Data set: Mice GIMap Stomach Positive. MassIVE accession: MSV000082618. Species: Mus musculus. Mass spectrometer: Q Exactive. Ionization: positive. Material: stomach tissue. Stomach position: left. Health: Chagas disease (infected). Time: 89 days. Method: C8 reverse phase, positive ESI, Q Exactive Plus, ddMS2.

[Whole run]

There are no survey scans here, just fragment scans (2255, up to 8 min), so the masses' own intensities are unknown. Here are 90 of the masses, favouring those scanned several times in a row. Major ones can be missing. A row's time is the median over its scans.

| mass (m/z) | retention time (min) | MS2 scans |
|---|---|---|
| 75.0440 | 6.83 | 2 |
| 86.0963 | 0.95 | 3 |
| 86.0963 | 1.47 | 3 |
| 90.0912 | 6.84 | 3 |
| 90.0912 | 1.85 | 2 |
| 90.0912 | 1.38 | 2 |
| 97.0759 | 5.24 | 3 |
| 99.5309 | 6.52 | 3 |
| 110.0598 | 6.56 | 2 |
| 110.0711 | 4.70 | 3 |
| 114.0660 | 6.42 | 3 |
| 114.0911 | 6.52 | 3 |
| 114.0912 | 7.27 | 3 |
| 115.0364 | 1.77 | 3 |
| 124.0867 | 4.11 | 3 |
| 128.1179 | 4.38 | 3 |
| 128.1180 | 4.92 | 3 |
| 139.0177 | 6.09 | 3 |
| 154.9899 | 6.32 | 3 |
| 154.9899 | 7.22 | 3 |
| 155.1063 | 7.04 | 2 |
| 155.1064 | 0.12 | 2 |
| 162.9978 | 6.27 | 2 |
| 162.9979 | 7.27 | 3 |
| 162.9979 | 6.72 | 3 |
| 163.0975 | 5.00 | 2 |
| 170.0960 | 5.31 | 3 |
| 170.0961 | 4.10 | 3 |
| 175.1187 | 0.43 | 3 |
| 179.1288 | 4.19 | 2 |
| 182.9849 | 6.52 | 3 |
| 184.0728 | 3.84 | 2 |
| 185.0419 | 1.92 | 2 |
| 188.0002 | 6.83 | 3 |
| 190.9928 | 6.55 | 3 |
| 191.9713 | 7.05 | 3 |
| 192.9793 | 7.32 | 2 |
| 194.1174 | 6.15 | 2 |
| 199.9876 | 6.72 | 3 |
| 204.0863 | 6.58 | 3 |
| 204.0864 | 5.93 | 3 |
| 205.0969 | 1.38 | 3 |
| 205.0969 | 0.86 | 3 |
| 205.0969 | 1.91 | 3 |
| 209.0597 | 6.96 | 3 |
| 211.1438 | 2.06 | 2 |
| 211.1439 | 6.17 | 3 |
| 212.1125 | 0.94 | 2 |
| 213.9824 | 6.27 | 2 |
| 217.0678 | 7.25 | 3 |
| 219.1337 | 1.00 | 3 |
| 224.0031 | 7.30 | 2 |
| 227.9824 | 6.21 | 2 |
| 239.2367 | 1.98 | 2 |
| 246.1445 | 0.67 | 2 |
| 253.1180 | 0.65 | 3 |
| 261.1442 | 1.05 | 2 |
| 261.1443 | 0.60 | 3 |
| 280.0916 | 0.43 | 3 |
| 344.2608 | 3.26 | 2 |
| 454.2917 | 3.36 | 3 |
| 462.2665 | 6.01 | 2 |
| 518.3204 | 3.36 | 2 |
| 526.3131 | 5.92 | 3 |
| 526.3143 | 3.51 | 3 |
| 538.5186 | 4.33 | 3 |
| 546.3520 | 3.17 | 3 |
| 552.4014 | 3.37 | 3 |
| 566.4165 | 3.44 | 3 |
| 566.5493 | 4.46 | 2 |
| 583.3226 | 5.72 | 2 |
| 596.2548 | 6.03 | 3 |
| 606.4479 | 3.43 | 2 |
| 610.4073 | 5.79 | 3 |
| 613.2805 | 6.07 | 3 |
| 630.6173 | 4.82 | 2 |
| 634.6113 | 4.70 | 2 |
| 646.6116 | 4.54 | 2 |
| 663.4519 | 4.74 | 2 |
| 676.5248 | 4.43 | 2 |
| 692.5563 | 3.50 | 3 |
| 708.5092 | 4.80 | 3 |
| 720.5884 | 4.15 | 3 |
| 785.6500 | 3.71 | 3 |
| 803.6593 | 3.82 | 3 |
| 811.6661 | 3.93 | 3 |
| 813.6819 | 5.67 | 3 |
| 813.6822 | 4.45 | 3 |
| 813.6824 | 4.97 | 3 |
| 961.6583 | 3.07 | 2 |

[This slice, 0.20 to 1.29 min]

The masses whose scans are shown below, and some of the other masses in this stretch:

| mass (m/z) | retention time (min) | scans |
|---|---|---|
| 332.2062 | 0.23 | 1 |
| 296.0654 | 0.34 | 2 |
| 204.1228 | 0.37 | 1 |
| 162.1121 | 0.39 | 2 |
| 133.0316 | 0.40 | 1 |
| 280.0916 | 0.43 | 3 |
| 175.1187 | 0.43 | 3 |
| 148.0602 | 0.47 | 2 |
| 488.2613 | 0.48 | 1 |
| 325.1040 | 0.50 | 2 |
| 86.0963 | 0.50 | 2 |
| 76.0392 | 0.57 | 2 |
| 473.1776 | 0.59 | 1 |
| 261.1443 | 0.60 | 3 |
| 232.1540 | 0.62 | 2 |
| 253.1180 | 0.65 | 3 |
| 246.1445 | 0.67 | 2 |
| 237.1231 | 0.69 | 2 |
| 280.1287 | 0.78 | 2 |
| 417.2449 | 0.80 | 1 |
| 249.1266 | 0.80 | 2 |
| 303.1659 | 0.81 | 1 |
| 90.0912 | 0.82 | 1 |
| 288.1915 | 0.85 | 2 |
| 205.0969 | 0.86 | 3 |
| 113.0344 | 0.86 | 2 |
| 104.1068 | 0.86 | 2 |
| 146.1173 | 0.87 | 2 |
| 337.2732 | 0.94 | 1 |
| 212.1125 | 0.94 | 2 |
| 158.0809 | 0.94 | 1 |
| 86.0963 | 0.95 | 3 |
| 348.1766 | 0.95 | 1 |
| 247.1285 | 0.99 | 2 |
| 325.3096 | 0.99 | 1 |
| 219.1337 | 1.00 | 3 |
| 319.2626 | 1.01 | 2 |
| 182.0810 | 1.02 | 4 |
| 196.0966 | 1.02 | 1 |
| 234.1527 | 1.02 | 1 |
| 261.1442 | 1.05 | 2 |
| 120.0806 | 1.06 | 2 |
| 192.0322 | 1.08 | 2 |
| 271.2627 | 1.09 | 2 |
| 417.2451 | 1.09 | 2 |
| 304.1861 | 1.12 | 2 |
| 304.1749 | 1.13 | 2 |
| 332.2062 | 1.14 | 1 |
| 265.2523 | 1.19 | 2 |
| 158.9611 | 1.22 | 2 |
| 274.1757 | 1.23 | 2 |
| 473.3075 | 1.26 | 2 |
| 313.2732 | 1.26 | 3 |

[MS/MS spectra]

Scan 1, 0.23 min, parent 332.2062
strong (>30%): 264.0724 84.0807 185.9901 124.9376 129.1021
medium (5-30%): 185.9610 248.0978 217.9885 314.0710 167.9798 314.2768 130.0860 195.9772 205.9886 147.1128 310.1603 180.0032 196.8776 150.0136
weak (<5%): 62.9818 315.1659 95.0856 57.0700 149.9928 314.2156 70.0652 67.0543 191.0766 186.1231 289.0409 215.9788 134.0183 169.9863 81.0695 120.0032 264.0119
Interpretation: Fragments with one fitting formula: 147.1128 C6H15N2O2+, 130.0860 C6H12NO2+, 129.1021 C6H13N2O+, 84.0807 C5H10N+. No confident formula. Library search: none.

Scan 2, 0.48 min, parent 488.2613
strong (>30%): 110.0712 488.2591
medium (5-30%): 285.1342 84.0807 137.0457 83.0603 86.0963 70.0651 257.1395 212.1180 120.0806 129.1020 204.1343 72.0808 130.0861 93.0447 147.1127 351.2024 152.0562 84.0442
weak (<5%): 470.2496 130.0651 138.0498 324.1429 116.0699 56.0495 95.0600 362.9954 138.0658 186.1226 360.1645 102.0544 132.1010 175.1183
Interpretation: Ion formula probably C23H34N7O5+. (p = 0.70). Class: Polypeptides.
Assigned peaks:
  488.2591 C23H34N7O5+ precursor
  470.2496 C23H32N7O4+ loss of H2O
  351.2024 C17H27N4O4+
  285.1342 C15H17N4O2+
  257.1395 C14H17N4O+
  212.1180 C13H14N3+
  204.1343 C8H18N3O3+
  152.0562 C5H6N5O+
  147.1127 C6H15N2O2+
  137.0457 C5H5N4O+
  130.0861 C6H12NO2+
  130.0651 C9H8N+
  129.1020 C6H13N2O+
  120.0806 C8H10N+
  110.0712 C5H8N3+
  93.0447 C5H5N2+
  86.0963 C5H12N+
  84.0807 C5H10N+
  84.0442 C4H6NO+
  83.0603 C4H7N2+
  72.0808 C4H10N+
  70.0651 C4H8N+

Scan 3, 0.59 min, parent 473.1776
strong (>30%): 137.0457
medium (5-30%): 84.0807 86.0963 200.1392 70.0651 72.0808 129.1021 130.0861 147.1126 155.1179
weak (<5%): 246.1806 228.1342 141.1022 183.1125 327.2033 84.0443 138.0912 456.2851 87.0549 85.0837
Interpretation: Fragments with one fitting formula: 155.1179 C8H15N2O+, 147.1126 C6H15N2O2+, 137.0457 C5H5N4O+, 130.0861 C6H12NO2+, 129.1021 C6H13N2O+, 86.0963 C5H12N+, 84.0807 C5H10N+, 72.0808 C4H10N+, 70.0651 C4H8N+. No confident formula. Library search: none.

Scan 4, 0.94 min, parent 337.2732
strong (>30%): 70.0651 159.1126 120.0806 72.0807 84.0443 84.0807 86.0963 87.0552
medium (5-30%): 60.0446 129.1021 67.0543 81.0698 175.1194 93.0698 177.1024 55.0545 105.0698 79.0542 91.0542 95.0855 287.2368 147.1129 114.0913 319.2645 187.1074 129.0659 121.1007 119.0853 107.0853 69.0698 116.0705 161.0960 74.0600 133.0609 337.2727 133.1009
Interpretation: Fragments with one fitting formula: 133.1009 C10H13+, 129.1021 C6H13N2O+, 129.0659 C5H9N2O2+, 121.1007 C9H13+, 120.0806 C8H10N+, 119.0853 C9H11+, 116.0705 C5H10NO2+, 114.0913 C6H12NO+, 107.0853 C8H11+, 105.0698 C8H9+, 95.0855 C7H11+, 93.0698 C7H9+, 91.0542 C7H7+, 87.0552 C3H7N2O+, 86.0963 C5H12N+, 84.0807 C5H10N+, 84.0443 C4H6NO+, 81.0698 C6H9+, 79.0542 C6H7+, 74.0600 C3H8NO+, 72.0807 C4H10N+, 70.0651 C4H8N+, 69.0698 C5H9+, 67.0543 C5H7+, 60.0446 C2H6NO+, 55.0545 C4H7+. No confident formula. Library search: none.

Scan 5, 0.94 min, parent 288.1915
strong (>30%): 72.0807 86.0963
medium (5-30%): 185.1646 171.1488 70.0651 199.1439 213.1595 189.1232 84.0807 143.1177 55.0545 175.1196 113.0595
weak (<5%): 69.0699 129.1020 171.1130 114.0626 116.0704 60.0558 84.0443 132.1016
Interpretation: Tentatively Ile-Val-Gly, CCC(C)C(N)C(=O)NC(C(=O)NCC(=O)O)C(C)C or a related isomer (C13H25N3O4, [M+H]+). (p = 0.51). Class: Polypeptides.
Assigned peaks:
  213.1595 C11H21N2O2+ loss of C2H5NO2
  199.1439 C10H19N2O2+ loss of C3H7NO2
  189.1232 C8H17N2O3+ loss of C5H9NO
  185.1646 C10H21N2O+
  171.1488 C9H19N2O+
  143.1177 C7H15N2O+
  113.0595 C6H9O2+
  86.0963 C5H12N+
  84.0807 C5H10N+
  72.0807 C4H10N+
  70.0651 C4H8N+
  55.0545 C4H7+
Candidates for C13H25N3O4 [M+H]+, with the chance of each:
  43% Ile-Val-Gly, CCC(C)C(N)C(=O)NC(C(=O)NCC(=O)O)C(C)C
  4% Val-Ile-Gly, CCC(C)C(NC(=O)C(N)C(C)C)C(=O)NCC(=O)O
  53% other

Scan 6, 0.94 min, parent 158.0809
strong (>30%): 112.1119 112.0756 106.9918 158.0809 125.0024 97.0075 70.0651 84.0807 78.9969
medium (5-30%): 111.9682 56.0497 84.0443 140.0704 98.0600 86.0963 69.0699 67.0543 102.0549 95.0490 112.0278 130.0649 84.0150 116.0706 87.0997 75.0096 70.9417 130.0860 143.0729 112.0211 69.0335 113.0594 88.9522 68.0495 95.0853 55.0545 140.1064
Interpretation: Composition C7H12NO3+; not identified further.

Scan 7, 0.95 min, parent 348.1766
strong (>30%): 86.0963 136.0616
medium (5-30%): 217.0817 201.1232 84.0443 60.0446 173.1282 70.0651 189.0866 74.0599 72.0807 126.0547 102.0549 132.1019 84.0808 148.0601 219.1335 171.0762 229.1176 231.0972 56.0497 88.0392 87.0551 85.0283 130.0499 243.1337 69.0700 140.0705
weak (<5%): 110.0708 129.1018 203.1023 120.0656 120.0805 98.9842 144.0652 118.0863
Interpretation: Tentatively Ser-Glu-Ile, CCC(C)C(NC(=O)C(CCC(=O)O)NC(=O)C(N)CO)C(=O)O or a related isomer (C14H25N3O7, [M+H]+). (p = 0.52).
Assigned peaks:
  243.1337 C11H19N2O4+
  231.0972 C9H15N2O5+
  229.1176 C10H17N2O4+
  219.1335 C9H19N2O4+
  217.0817 C8H13N2O5+
  203.1023 C8H15N2O4+
  201.1232 C9H17N2O3+
  189.0866 C7H13N2O4+
  173.1282 C8H17N2O2+
  171.0762 C7H11N2O3+
  148.0601 C5H10NO4+
  140.0705 C7H10NO2+
  132.1019 C6H14NO2+
  130.0499 C5H8NO3+
  129.1018 C6H13N2O+
  126.0547 C6H8NO2+
  120.0656 C4H10NO3+
  110.0708 C5H8N3+
  102.0549 C4H8NO2+
  88.0392 C3H6NO2+
  87.0551 C3H7N2O+
  86.0963 C5H12N+
  85.0283 C4H5O2+
  84.0808 C5H10N+
  84.0443 C4H6NO+
  74.0599 C3H8NO+
  72.0807 C4H10N+
  70.0651 C4H8N+
  69.0700 C5H9+
  60.0446 C2H6NO+
  56.0497 C3H6N+
Candidates for C14H25N3O7 [M+H]+, with the chance of each:
  15% Ser-Glu-Ile, CCC(C)C(NC(=O)C(CCC(=O)O)NC(=O)C(N)CO)C(=O)O
  85% other

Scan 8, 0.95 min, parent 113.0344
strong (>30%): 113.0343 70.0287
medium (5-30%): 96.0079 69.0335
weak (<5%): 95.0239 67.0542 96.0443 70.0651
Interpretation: Tentatively Uracil, O=c1cc[nH]c(=O)[nH]1 or a related isomer (C4H4N2O2, [M+H]+). (p = 0.58).
Assigned peaks:
  113.0343 C4H5N2O2+ precursor
  96.0079 C4H2NO2+ loss of NH3
  95.0239 C4H3N2O+ loss of H2O
  70.0287 C3H4NO+ loss of HNCO
Candidates for C4H4N2O2 [M+H]+, with the chance of each:
  40% Uracil, O=c1cc[nH]c(=O)[nH]1
  60% other

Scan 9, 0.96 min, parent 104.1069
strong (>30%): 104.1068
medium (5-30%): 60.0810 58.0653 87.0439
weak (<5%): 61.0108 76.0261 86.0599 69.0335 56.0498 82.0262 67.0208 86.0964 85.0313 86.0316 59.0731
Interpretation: Tentatively Choline, C[N+](C)(C)CCO (C5H14NO, [M]+). (p = 0.69).
Assigned peaks:
  104.1068 C5H14NO+ precursor
  60.0810 C3H10N+ loss of C2H4O
  58.0653 C3H8N+ loss of C2H6O
  56.0498 C3H6N+
Candidates for C5H14NO [M]+, with the chance of each:
  69% Choline, C[N+](C)(C)CCO
  31% other

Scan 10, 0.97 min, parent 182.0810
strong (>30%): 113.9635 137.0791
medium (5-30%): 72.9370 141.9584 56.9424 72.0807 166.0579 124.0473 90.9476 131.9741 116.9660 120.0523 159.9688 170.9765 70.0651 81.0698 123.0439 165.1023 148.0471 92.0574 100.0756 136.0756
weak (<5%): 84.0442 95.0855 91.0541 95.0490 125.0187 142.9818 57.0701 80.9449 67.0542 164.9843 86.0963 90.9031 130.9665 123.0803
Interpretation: Ion formula probably C9H12NO3+. Some main peaks are unassigned, so the spectrum may be mixed.

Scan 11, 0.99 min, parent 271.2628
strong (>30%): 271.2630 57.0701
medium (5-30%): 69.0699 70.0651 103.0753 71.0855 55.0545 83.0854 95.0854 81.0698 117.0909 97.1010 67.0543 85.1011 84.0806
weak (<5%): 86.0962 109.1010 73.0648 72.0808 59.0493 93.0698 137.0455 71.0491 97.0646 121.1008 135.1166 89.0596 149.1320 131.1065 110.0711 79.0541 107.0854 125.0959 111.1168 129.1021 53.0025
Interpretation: Fragments with one fitting formula: 131.1065 C7H15O2+, 117.0909 C6H13O2+, 111.1168 C8H15+, 103.0753 C5H11O2+, 97.1010 C7H13+, 89.0596 C4H9O2+, 85.1011 C6H13+, 83.0854 C6H11+, 73.0648 C4H9O+, 71.0855 C5H11+, 71.0491 C4H7O+, 70.0651 C4H8N+, 69.0699 C5H9+, 67.0543 C5H7+, 59.0493 C3H7O+, 57.0701 C4H9+, 55.0545 C4H7+. No confident formula. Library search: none.

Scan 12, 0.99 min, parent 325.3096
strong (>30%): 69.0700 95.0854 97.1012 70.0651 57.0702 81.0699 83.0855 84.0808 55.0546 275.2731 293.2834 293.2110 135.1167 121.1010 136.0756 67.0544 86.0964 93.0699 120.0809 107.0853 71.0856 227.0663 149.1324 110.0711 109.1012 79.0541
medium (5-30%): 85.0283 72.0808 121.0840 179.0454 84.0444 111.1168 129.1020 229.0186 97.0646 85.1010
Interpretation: Mass differences fit CH4O to 293.2834. Fragments with one fitting formula: 121.1010 C9H13+, 120.0809 C8H10N+, 111.1168 C8H15+, 110.0711 C5H8N3+, 109.1012 C8H13+, 107.0853 C8H11+, 97.1012 C7H13+, 97.0646 C6H9O+, 95.0854 C7H11+, 93.0699 C7H9+, 86.0964 C5H12N+, 85.1010 C6H13+, 85.0283 C4H5O2+, 84.0808 C5H10N+, 84.0444 C4H6NO+, 83.0855 C6H11+, 81.0699 C6H9+, 79.0541 C6H7+, 72.0808 C4H10N+, 71.0856 C5H11+, 70.0651 C4H8N+, 69.0700 C5H9+, 67.0544 C5H7+, 57.0702 C4H9+, 55.0546 C4H7+. No confident formula. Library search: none.

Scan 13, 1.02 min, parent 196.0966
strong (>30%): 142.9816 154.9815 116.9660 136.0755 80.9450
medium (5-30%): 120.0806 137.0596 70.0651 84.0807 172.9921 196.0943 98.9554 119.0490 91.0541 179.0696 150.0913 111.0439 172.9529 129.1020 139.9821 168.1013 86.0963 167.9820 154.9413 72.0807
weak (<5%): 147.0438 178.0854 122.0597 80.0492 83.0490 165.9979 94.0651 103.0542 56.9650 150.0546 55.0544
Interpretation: Composition C10H14NO3+; not identified further. Some main peaks are unassigned, so the spectrum may be mixed.

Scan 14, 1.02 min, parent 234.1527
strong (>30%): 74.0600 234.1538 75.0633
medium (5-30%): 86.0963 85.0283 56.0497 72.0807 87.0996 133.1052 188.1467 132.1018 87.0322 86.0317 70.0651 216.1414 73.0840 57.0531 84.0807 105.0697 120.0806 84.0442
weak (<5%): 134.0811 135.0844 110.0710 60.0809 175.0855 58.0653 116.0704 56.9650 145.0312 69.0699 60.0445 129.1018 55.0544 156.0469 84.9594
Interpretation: Ion C10H21N2O4+, likely [M+H]+ of C10H20N2O4; structure open. The selected precursor is its M+1 isotope peak. (p = 0.93)

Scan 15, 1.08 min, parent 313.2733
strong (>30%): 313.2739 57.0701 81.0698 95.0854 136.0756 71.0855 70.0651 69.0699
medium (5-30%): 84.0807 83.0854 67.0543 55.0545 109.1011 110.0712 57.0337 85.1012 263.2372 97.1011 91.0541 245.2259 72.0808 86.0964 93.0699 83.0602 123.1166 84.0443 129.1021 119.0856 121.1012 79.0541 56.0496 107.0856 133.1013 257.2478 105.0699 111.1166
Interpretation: Fragments with one fitting formula: 123.1166 C9H15+, 111.1166 C8H15+, 110.0712 C5H8N3+, 109.1011 C8H13+, 107.0856 C8H11+, 105.0699 C8H9+, 97.1011 C7H13+, 95.0854 C7H11+, 93.0699 C7H9+, 91.0541 C7H7+, 86.0964 C5H12N+, 85.1012 C6H13+, 84.0807 C5H10N+, 84.0443 C4H6NO+, 83.0854 C6H11+, 83.0602 C4H7N2+, 81.0698 C6H9+, 79.0541 C6H7+, 72.0808 C4H10N+, 71.0855 C5H11+, 70.0651 C4H8N+, 69.0699 C5H9+, 67.0543 C5H7+, 57.0701 C4H9+, 57.0337 C3H5O+, 56.0496 C3H6N+, 55.0545 C4H7+. No confident formula. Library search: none.

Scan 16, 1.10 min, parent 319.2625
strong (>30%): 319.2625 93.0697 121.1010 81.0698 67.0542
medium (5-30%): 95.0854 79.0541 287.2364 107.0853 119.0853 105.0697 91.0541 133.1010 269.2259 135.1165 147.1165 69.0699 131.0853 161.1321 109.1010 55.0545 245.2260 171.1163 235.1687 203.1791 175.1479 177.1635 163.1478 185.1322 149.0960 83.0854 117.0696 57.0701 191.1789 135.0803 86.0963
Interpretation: Mass differences fit CH4O to 287.2364. Fragments with one fitting formula: 163.1478 C12H19+, 161.1321 C12H17+, 149.0960 C10H13O+, 147.1165 C11H15+, 135.1165 C10H15+, 135.0803 C9H11O+, 133.1010 C10H13+, 131.0853 C10H11+, 121.1010 C9H13+, 119.0853 C9H11+, 117.0696 C9H9+, 109.1010 C8H13+, 107.0853 C8H11+, 105.0697 C8H9+, 95.0854 C7H11+, 93.0697 C7H9+, 91.0541 C7H7+, 86.0963 C5H12N+, 83.0854 C6H11+, 81.0698 C6H9+, 79.0541 C6H7+, 69.0699 C5H9+, 67.0542 C5H7+, 57.0701 C4H9+, 55.0545 C4H7+. No confident formula. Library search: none.

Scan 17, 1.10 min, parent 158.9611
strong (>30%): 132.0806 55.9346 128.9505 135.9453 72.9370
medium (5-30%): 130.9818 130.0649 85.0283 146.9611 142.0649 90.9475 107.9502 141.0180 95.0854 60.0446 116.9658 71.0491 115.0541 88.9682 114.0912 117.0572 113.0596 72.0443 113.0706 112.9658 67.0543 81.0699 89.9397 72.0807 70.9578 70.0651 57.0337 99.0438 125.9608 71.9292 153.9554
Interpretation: Probably not a sample metabolite as such: iron adduct ion, FeC3H5NO3+. (p = 0.97)

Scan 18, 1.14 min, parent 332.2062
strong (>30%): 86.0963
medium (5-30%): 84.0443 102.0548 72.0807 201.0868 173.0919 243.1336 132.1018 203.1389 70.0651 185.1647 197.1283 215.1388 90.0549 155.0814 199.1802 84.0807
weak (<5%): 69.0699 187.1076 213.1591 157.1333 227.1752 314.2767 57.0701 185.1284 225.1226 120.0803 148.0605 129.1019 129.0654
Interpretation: Ion formula probably C16H30NO6+. A better scan would help confirm this. (p = 0.69).
Assigned peaks:
  132.1018 C6H14NO2+
  102.0548 C4H8NO2+
  90.0549 C3H8NO2+
  86.0963 C5H12N+
  84.0807 C5H10N+
  84.0443 C4H6NO+
  72.0807 C4H10N+
  70.0651 C4H8N+
  69.0699 C5H9+

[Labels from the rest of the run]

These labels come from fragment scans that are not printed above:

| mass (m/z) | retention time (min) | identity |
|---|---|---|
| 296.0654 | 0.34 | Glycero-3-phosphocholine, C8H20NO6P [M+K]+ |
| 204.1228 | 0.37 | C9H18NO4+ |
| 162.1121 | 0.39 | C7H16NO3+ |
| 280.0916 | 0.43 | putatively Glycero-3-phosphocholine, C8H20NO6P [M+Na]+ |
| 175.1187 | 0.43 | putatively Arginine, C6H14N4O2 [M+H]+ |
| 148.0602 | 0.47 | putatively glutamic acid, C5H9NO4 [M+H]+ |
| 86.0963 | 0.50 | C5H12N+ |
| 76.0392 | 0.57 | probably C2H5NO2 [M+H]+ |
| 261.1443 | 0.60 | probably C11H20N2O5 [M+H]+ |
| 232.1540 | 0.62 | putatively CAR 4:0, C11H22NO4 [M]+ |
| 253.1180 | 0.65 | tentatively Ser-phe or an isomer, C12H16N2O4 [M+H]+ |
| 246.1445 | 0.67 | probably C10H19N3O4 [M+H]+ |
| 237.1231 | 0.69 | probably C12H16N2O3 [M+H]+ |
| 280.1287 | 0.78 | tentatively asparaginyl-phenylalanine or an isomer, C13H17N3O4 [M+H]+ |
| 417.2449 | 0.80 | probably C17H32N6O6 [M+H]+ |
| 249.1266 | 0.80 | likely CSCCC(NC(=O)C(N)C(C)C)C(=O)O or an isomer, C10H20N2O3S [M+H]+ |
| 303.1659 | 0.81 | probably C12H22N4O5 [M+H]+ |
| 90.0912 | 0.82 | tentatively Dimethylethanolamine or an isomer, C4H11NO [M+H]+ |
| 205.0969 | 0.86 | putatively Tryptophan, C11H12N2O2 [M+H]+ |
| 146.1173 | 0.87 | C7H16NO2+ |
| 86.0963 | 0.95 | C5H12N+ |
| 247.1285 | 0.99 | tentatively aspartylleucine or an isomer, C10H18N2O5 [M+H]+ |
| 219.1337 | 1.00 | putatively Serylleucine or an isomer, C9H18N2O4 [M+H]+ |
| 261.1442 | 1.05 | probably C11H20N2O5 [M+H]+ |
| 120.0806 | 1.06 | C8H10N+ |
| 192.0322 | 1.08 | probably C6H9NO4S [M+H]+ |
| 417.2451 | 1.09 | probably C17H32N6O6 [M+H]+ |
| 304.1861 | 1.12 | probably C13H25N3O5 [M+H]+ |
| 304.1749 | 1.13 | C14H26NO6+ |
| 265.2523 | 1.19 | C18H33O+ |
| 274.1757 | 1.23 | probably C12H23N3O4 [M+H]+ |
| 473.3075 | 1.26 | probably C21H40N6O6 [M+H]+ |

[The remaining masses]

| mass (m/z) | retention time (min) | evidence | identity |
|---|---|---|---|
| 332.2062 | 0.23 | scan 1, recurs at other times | not assigned (perhaps background, or a peak's tail) |
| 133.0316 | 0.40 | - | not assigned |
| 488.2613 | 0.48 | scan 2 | tentatively C23H34N7O5+ |
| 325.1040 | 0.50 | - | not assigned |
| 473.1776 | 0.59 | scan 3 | not assigned |
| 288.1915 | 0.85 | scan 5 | tentatively Ile-Val-Gly or an isomer, C13H25N3O4 [M+H]+ |
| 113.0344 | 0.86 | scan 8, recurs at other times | tentatively Uracil or an isomer, C4H4N2O2 [M+H]+ (perhaps background, or a peak's tail) |
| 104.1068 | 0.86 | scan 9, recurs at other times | tentatively Choline, C5H14NO [M]+ (perhaps background, or a peak's tail) |
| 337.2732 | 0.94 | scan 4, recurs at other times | not assigned (perhaps background, or a peak's tail) |
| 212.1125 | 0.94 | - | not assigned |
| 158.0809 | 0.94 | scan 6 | probably C7H12NO3+ |
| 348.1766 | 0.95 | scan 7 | tentatively Ser-Glu-Ile or an isomer, C14H25N3O7 [M+H]+ |
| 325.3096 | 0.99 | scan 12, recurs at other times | not assigned (perhaps background, or a peak's tail) |
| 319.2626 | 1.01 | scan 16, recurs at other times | not assigned (perhaps background, or a peak's tail) |
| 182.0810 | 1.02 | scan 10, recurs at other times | tentatively C9H12NO3+ (the spectrum may be mixed) (perhaps background, or a peak's tail) |
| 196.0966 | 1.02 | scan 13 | probably C10H14NO3+ (the spectrum may be mixed) |
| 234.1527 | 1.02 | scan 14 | perhaps an isotope peak of C10H21N2O4+ |
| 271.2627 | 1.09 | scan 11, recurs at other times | not assigned (perhaps background, or a peak's tail) |
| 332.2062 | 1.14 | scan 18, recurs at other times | tentatively C16H30NO6+ (perhaps background, or a peak's tail) |
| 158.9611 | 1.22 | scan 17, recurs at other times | probably an iron adduct ion (perhaps background, or a peak's tail) |
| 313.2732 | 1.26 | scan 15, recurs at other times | not assigned (perhaps background, or a peak's tail) |